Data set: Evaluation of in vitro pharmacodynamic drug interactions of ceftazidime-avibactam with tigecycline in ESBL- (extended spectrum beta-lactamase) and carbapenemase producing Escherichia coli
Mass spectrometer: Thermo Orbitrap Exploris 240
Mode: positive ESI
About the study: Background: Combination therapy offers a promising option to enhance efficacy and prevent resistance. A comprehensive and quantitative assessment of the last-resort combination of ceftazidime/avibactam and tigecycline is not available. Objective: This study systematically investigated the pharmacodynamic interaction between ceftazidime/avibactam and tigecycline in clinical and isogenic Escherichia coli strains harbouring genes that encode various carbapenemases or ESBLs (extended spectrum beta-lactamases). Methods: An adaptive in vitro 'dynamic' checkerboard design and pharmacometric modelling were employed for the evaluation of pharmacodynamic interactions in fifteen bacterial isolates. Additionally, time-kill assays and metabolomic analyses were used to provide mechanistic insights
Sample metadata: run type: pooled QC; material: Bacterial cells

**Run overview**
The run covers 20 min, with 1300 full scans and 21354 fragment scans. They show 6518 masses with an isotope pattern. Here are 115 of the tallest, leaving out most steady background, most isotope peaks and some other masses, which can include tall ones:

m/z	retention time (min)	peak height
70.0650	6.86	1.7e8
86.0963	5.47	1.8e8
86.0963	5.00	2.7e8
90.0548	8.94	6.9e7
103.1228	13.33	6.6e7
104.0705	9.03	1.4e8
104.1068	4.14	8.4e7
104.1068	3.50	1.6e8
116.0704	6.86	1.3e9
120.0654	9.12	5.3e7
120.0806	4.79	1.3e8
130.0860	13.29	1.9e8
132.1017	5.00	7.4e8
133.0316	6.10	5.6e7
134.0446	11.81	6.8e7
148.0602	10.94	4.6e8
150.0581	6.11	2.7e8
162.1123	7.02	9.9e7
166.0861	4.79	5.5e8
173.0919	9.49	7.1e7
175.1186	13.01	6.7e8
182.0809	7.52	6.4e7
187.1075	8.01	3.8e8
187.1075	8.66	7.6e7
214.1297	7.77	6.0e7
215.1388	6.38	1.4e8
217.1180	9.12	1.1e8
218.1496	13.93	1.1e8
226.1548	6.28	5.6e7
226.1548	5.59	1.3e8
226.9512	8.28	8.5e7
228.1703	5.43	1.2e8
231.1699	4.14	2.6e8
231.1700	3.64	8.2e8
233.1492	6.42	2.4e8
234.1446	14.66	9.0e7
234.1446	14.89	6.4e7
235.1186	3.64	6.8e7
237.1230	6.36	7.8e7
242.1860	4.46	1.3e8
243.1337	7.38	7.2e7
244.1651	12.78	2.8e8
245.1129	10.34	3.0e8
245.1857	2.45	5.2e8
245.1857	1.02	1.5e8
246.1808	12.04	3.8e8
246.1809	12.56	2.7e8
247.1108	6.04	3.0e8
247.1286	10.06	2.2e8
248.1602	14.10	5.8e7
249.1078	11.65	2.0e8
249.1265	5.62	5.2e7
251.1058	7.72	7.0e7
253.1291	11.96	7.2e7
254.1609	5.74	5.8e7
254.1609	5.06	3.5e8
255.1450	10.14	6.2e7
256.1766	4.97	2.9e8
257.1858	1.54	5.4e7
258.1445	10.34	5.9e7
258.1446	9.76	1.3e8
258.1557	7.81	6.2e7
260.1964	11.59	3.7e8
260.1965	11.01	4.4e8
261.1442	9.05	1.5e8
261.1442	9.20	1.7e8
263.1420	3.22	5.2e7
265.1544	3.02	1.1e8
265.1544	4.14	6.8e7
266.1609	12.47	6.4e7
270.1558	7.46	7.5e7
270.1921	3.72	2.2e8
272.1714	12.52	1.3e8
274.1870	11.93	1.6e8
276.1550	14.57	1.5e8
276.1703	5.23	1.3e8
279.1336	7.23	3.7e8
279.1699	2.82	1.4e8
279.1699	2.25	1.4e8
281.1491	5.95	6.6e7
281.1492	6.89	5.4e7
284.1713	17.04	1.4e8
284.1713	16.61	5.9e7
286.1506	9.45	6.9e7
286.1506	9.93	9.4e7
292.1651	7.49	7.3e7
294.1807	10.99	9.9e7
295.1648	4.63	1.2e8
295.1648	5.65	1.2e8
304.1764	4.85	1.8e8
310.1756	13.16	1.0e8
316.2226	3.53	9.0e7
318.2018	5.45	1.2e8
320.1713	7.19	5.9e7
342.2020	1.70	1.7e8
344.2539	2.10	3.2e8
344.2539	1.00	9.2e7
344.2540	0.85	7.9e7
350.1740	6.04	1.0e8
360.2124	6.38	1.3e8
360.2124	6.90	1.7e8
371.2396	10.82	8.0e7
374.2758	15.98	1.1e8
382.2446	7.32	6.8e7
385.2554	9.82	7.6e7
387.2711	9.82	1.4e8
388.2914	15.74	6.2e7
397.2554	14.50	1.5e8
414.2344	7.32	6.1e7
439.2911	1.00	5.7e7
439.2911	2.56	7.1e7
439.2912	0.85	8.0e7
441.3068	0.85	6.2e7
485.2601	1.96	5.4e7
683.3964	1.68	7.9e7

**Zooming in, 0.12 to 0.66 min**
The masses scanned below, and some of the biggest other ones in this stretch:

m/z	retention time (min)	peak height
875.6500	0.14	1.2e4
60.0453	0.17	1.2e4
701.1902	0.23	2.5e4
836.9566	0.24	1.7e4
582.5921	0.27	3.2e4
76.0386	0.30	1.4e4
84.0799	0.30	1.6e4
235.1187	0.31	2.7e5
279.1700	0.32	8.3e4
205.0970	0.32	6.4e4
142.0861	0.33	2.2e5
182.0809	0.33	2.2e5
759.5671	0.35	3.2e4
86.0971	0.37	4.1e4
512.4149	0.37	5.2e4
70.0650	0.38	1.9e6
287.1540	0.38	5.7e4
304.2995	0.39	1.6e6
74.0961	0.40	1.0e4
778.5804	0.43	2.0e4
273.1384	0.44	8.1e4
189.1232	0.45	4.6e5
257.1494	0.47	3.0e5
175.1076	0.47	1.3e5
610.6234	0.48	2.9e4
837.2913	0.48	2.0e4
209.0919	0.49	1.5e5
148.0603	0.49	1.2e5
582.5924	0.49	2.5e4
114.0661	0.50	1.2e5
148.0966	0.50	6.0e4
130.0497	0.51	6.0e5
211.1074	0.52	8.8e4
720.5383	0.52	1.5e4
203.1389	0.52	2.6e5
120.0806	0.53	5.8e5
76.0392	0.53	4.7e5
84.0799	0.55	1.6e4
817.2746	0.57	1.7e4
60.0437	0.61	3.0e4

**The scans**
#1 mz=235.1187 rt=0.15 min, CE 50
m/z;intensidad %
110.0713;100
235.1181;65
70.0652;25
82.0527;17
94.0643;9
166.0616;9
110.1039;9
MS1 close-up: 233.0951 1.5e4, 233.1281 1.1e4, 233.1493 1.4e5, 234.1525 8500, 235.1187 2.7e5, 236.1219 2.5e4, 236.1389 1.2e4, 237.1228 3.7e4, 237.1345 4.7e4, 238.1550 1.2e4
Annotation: [M+H]+ of C11H14N4O2, probably Cyclo(his-pro), O=C1C(Cc2cnc[nH]2)N=C(O)C2CCCN12. Class: Carboxylic acids and derivatives.
Candidates for C11H14N4O2 [M+H]+, with the chance of each: Cyclo(his-pro), O=C1C(Cc2cnc[nH]2)N=C(O)C2CCCN12 (84%); not listed (16%)
Peaks: 70.0652 = C4H8N+ pyrrolinium (proline/pyrrolidine immonium); 94.0643 = C6H8N+ (loss of C5H7N3O2); 110.0713 = C5H8N3+ histidine immonium; 166.0616 = C7H8N3O2+ (loss of C4H7N); 235.1181 = C11H15N4O2+ precursor

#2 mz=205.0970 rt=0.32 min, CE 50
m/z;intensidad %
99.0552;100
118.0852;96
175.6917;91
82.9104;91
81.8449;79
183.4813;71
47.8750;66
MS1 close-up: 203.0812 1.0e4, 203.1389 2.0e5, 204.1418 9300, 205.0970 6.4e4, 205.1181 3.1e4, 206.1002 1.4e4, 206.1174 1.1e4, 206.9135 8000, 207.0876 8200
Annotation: Ion formula probably C11H13N2O2+. Some main peaks are unassigned, so the spectrum may be mixed.

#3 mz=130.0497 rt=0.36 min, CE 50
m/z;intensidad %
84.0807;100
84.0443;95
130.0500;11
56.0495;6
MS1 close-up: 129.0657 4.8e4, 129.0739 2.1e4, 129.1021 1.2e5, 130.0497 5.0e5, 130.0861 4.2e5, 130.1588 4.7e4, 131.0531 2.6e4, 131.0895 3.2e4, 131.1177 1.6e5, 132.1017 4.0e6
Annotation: Composition C5H8NO3+; not identified further.

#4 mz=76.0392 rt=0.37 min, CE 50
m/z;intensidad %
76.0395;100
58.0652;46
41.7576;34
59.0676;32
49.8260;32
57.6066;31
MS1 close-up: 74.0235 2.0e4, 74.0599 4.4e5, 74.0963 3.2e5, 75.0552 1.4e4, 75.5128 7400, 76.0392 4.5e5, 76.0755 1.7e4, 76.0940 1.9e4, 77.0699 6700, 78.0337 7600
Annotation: Ion formula probably C2H6NO2+. Some main peaks are unassigned, so the spectrum may be mixed.

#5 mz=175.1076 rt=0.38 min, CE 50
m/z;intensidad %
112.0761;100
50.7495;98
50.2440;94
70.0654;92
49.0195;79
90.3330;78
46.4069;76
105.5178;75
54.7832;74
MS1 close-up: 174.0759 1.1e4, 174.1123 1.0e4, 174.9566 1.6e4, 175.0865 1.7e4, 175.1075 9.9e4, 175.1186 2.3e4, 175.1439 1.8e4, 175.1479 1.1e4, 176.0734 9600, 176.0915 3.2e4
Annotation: C7H15N2O3+; most likely C7H14N2O3 as [M+H]+. No structure assigned. Some main peaks are unassigned, so the spectrum may be mixed.

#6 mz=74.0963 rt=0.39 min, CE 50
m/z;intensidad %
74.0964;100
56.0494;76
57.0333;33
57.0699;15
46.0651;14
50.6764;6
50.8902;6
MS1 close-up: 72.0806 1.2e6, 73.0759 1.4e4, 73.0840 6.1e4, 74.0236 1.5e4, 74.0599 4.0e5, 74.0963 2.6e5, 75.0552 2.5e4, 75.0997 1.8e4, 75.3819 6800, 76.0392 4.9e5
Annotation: C4H12N+; most likely C4H11N as [M+H]+. No structure assigned. The spectrum may be mixed.

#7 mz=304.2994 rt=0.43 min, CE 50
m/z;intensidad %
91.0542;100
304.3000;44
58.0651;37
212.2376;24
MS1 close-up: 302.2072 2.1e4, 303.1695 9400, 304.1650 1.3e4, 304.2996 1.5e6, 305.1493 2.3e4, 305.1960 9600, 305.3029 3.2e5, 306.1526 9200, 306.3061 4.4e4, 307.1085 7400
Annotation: Composition C21H38N+; not identified further. Class: Benzene and substituted derivatives.
Peaks: 58.0651 = C3H8N+; 91.0542 = C7H7+; 212.2376 = C14H30N+ (loss of C7H8); 304.3000 = C21H38N+ precursor

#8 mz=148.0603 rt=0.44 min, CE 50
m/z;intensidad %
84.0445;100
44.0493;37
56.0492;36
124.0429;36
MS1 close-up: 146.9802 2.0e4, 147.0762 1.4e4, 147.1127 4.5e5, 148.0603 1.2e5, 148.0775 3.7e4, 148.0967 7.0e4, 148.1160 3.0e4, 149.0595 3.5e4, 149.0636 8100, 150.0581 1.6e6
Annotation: C5H10NO4+; most likely C5H9NO4 as [M+H]+. No structure assigned.
Candidates for C5H9NO4 [M+H]+, with the chance of each: glutamic acid, NC(CCC(=O)O)C(=O)O (48%); 2-Oxo-4-hydroxy-5-aminovalerate, NCC(O)CC(=O)C(=O)O (7%); 4-Hydroxyglutamate semialdehyde, NC(CC(O)C=O)C(=O)O (4%); not listed (41%)
Peaks: 44.0493 = C2H6N+ (loss of C3H4O4); 56.0492 = C3H6N+ (loss of C2H4O4); 84.0445 = C4H6NO+ (loss of CH2O2 + H2O)

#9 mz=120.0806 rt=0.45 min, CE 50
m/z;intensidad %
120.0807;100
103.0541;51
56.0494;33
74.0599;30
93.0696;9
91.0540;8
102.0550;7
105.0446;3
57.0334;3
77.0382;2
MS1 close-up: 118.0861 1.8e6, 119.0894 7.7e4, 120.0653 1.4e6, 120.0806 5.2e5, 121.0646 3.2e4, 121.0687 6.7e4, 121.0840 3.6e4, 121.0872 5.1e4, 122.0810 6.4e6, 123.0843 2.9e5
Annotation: Composition C8H10N+; not identified further. Possibly formed in the source.
Peaks: 56.0494 = C3H6N+ (loss of C5H4); 77.0382 = C6H5+ (loss of C2H5N); 91.0540 = C7H7+ (loss of CH3N); 93.0696 = C7H9+ (loss of HCN); 103.0541 = C8H7+ (loss of NH3); 120.0807 = C8H10N+ precursor

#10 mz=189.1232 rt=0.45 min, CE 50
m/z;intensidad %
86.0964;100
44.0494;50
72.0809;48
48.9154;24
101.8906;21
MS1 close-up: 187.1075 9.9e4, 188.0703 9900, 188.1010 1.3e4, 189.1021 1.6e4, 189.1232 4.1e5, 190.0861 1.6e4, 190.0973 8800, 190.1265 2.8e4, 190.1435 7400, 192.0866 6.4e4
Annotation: C8H17N2O3+; most likely C8H16N2O3 as [M+H]+. No structure assigned. Class: Carboxylic acids and derivatives.
Candidates for C8H16N2O3 [M+H]+, with the chance of each: Gly-Ile, CCC(C)C(NC(=O)CN)C(=O)O (24%); not listed (76%)
Peaks: 44.0494 = C2H6N+ (loss of C6H11NO3); 72.0809 = C4H10N+ (loss of C4H7NO3); 86.0964 = C5H12N+ (loss of C3H5NO3)

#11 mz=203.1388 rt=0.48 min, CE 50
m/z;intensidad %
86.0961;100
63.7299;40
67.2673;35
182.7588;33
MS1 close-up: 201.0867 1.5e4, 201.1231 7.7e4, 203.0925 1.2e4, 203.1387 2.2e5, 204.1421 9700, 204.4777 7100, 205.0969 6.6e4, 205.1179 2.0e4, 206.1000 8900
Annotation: Composition C9H19N2O3+; not identified further. This scan alone may not settle the call. Some main peaks are unassigned, so the spectrum may be mixed.

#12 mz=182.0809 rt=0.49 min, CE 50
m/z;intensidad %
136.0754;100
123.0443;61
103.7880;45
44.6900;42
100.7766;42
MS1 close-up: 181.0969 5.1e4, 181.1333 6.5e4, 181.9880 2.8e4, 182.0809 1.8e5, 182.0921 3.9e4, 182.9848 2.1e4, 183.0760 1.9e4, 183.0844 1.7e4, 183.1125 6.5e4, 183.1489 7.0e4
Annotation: C9H12NO3+; most likely C9H11NO3 as [M+H]+. No structure assigned. This scan alone may not settle the call.
Peaks: 123.0443 = C7H7O2+ (loss of C2H5NO); 136.0754 = C8H10NO+ (loss of CH2O2)

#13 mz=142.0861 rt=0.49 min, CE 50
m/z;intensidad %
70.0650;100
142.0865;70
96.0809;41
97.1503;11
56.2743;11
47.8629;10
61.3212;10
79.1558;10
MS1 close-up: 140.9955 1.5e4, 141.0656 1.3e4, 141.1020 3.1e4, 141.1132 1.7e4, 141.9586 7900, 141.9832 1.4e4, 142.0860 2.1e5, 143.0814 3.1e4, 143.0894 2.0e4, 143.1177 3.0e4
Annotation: Composition C7H12NO2+; not identified further.
Candidates for C7H11NO2 [M+H]+, with the chance of each: CC1OC(=O)C2CCCN12 (14%); not listed (86%)
Peaks: 70.0650 = C4H8N+ (loss of C3H4O2); 96.0809 = C6H10N+ (loss of CH2O2); 142.0865 = C7H12NO2+ precursor

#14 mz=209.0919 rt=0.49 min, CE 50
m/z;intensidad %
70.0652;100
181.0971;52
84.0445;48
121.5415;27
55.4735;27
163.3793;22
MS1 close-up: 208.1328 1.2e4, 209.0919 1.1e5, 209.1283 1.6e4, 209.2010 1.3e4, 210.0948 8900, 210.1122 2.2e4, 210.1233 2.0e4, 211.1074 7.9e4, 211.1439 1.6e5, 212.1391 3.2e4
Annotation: Composition C10H13N2O3+; not identified further. Class: Carboxylic acids and derivatives.
Candidates, with the chance of each: 1,7-diazatricyclo[7.3.0.03,7]dodecane-2,6,8-trione, O=C1C2CCC(=O)N2C(=O)C2CCCN12 as [M+H]+ (21%); Cyclo(Pro-Glu), O=C(O)CCC1NC(=O)C2CCCN2C1=O as [M+H-H2O]+ (10%); PyroGlu-Pro, O=C1CCC(C(=O)N2CCCC2C(=O)O)N1 as [M+H-H2O]+ (6%); not listed (63%)
Peaks: 70.0652 = C4H8N+ (loss of C6H5NO3); 84.0445 = C4H6NO+ (loss of C6H7NO2); 181.0971 = C9H13N2O2+ (loss of CO)

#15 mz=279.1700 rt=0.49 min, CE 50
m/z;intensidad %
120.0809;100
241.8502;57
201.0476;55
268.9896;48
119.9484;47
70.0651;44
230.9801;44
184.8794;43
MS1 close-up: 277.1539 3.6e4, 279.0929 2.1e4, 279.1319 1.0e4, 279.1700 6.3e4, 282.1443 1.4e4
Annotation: Ion formula probably C15H23N2O3+. Some main peaks are unassigned, so the spectrum may be mixed.

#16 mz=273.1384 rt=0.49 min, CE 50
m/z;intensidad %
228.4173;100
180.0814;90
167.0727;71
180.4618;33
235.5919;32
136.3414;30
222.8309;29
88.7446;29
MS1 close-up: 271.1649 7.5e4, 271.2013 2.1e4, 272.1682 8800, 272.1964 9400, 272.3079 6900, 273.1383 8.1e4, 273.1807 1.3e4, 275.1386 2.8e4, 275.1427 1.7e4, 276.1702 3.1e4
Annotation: Composition C19H17N2+; not identified further. This scan alone may not settle the call. Some main peaks are unassigned, so the spectrum may be mixed.

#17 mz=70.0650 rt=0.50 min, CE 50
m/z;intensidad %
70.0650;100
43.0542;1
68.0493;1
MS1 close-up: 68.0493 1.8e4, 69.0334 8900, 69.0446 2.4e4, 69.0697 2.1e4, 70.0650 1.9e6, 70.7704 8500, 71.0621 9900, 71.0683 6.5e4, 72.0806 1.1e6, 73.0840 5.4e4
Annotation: Composition C4H8N+; not identified further.
Peaks: 43.0542 = C3H7+ (loss of HCN); 70.0650 = C4H8N+ precursor

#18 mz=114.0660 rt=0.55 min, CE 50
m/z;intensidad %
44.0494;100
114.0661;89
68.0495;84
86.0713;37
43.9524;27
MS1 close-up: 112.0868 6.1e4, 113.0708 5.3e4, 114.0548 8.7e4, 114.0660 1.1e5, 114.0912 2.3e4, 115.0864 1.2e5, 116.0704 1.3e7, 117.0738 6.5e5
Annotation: C4H8N3O+; most likely C4H7N3O as [M+H]+. No structure assigned.
Candidates for C4H7N3O [M+H]+, with the chance of each: Creatinine, CN1CC(=O)NC1=N (14%); not listed (86%)
Peaks: 44.0494 = C2H6N+ (loss of C2H2N2O); 86.0713 = C3H8N3+ (loss of CO); 114.0661 = C4H8N3O+ precursor

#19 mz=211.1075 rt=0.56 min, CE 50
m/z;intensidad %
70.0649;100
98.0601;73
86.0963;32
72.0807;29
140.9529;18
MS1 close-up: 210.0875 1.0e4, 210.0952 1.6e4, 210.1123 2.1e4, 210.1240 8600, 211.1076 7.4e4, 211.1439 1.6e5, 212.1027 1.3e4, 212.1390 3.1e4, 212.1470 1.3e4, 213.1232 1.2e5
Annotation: Composition C10H15N2O3+; not identified further.
Peaks: 70.0649 = C4H8N+ (loss of C6H7NO3); 72.0807 = C4H10N+ (loss of C6H5NO3); 86.0963 = C5H12N+ (loss of C5H3NO3); 98.0601 = C5H8NO+ (loss of C5H7NO2)

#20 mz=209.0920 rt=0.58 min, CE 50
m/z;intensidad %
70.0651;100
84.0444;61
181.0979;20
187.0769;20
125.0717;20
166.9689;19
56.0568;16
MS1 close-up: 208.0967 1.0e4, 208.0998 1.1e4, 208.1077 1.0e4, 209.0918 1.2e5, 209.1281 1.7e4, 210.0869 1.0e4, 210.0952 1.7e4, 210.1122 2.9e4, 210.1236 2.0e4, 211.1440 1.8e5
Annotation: Composition C10H13N2O3+; not identified further. Class: Carboxylic acids and derivatives.
Candidates, with the chance of each: 1,7-diazatricyclo[7.3.0.03,7]dodecane-2,6,8-trione, O=C1C2CCC(=O)N2C(=O)C2CCCN12 as [M+H]+ (21%); Cyclo(Pro-Glu), O=C(O)CCC1NC(=O)C2CCCN2C1=O as [M+H-H2O]+ (10%); PyroGlu-Pro, O=C1CCC(C(=O)N2CCCC2C(=O)O)N1 as [M+H-H2O]+ (6%); not listed (63%)
Peaks: 70.0651 = C4H8N+ (loss of C6H5NO3); 84.0444 = C4H6NO+ (loss of C6H7NO2); 125.0717 = C6H9N2O+ (loss of C4H4O2); 181.0979 = C9H13N2O2+ (loss of CO)

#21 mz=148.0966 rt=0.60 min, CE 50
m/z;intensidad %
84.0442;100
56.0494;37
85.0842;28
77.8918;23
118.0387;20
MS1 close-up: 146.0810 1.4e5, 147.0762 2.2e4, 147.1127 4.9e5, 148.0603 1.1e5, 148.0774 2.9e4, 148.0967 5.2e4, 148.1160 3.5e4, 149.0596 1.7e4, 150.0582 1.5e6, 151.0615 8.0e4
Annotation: Composition C6H14NO3+; not identified further.
Peaks: 56.0494 = C3H6N+ (loss of C3H8O3); 84.0442 = C4H6NO+

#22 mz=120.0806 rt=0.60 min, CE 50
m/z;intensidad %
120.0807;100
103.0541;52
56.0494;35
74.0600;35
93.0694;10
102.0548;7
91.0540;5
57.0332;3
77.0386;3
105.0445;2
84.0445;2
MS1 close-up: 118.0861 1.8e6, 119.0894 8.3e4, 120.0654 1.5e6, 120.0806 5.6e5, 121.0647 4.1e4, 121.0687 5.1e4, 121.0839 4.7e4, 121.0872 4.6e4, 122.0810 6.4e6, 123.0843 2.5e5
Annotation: Composition C8H10N+; not identified further. Possibly formed in the source.
Peaks: 56.0494 = C3H6N+ (loss of C5H4); 77.0386 = C6H5+ (loss of C2H5N); 91.0540 = C7H7+ (loss of CH3N); 93.0694 = C7H9+ (loss of HCN); 103.0541 = C8H7+ (loss of NH3); 120.0807 = C8H10N+ precursor

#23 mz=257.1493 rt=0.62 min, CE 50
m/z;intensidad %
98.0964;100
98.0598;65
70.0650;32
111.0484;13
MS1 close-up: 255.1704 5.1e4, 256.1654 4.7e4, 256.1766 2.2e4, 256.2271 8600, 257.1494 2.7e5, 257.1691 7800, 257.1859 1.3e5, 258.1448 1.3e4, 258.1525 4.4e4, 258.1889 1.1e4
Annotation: Composition C12H21N2O4+; not identified further.
Peaks: 70.0650 = C4H8N+ (loss of C8H13NO4); 98.0598 = C5H8NO+ (loss of C7H13NO3); 98.0964 = C6H12N+ (loss of C6H9NO4)

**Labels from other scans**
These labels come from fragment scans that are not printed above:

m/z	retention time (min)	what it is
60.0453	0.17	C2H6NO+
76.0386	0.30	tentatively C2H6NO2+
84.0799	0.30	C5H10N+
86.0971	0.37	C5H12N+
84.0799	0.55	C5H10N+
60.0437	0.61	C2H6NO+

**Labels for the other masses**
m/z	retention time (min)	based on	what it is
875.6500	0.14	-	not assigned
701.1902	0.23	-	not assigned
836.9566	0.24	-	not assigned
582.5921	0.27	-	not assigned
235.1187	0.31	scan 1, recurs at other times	likely Cyclo(his-pro), C11H14N4O2 [M+H]+ (perhaps background, or a peak's tail)
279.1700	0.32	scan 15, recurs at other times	tentatively C15H23N2O3+ (the spectrum may be mixed) (perhaps background, or a peak's tail)
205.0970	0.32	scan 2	tentatively C11H13N2O2+ (the spectrum may be mixed)
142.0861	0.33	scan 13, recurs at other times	C7H12NO2+ (perhaps background, or a peak's tail)
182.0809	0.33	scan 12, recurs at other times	probably C9H11NO3 [M+H]+ (perhaps background, or a peak's tail)
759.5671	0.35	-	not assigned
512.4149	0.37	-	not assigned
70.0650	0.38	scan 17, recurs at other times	C4H8N+ (perhaps background, or a peak's tail)
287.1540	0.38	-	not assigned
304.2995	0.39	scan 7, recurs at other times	C21H38N+ (perhaps background, or a peak's tail)
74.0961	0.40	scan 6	probably C4H11N [M+H]+ (the spectrum may be mixed)
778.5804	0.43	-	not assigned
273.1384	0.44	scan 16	probably C19H17N2+ (the spectrum may be mixed)
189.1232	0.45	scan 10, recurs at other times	probably C8H16N2O3 [M+H]+ (perhaps background, or a peak's tail)
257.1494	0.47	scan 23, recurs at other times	C12H21N2O4+ (perhaps background, or a peak's tail)
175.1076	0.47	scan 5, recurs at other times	probably C7H14N2O3 [M+H]+ (the spectrum may be mixed) (perhaps background, or a peak's tail)
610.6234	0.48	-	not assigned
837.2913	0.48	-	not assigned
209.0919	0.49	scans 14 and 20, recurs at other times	C10H13N2O3+ (perhaps background, or a peak's tail)
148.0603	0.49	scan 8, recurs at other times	probably C5H9NO4 [M+H]+ (perhaps background, or a peak's tail)
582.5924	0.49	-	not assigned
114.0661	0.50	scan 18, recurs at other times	probably C4H7N3O [M+H]+ (perhaps background, or a peak's tail)
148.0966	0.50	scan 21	C6H14NO3+
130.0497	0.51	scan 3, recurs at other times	probably C5H8NO3+ (perhaps background, or a peak's tail)
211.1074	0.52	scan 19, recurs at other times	C10H15N2O3+ (perhaps background, or a peak's tail)
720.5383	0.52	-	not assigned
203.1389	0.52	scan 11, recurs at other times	probably C9H19N2O3+ (the spectrum may be mixed) (perhaps background, or a peak's tail)
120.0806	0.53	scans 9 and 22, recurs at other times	C8H10N+ (perhaps background, or a peak's tail)
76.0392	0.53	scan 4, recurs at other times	tentatively C2H6NO2+ (the spectrum may be mixed) (perhaps background, or a peak's tail)
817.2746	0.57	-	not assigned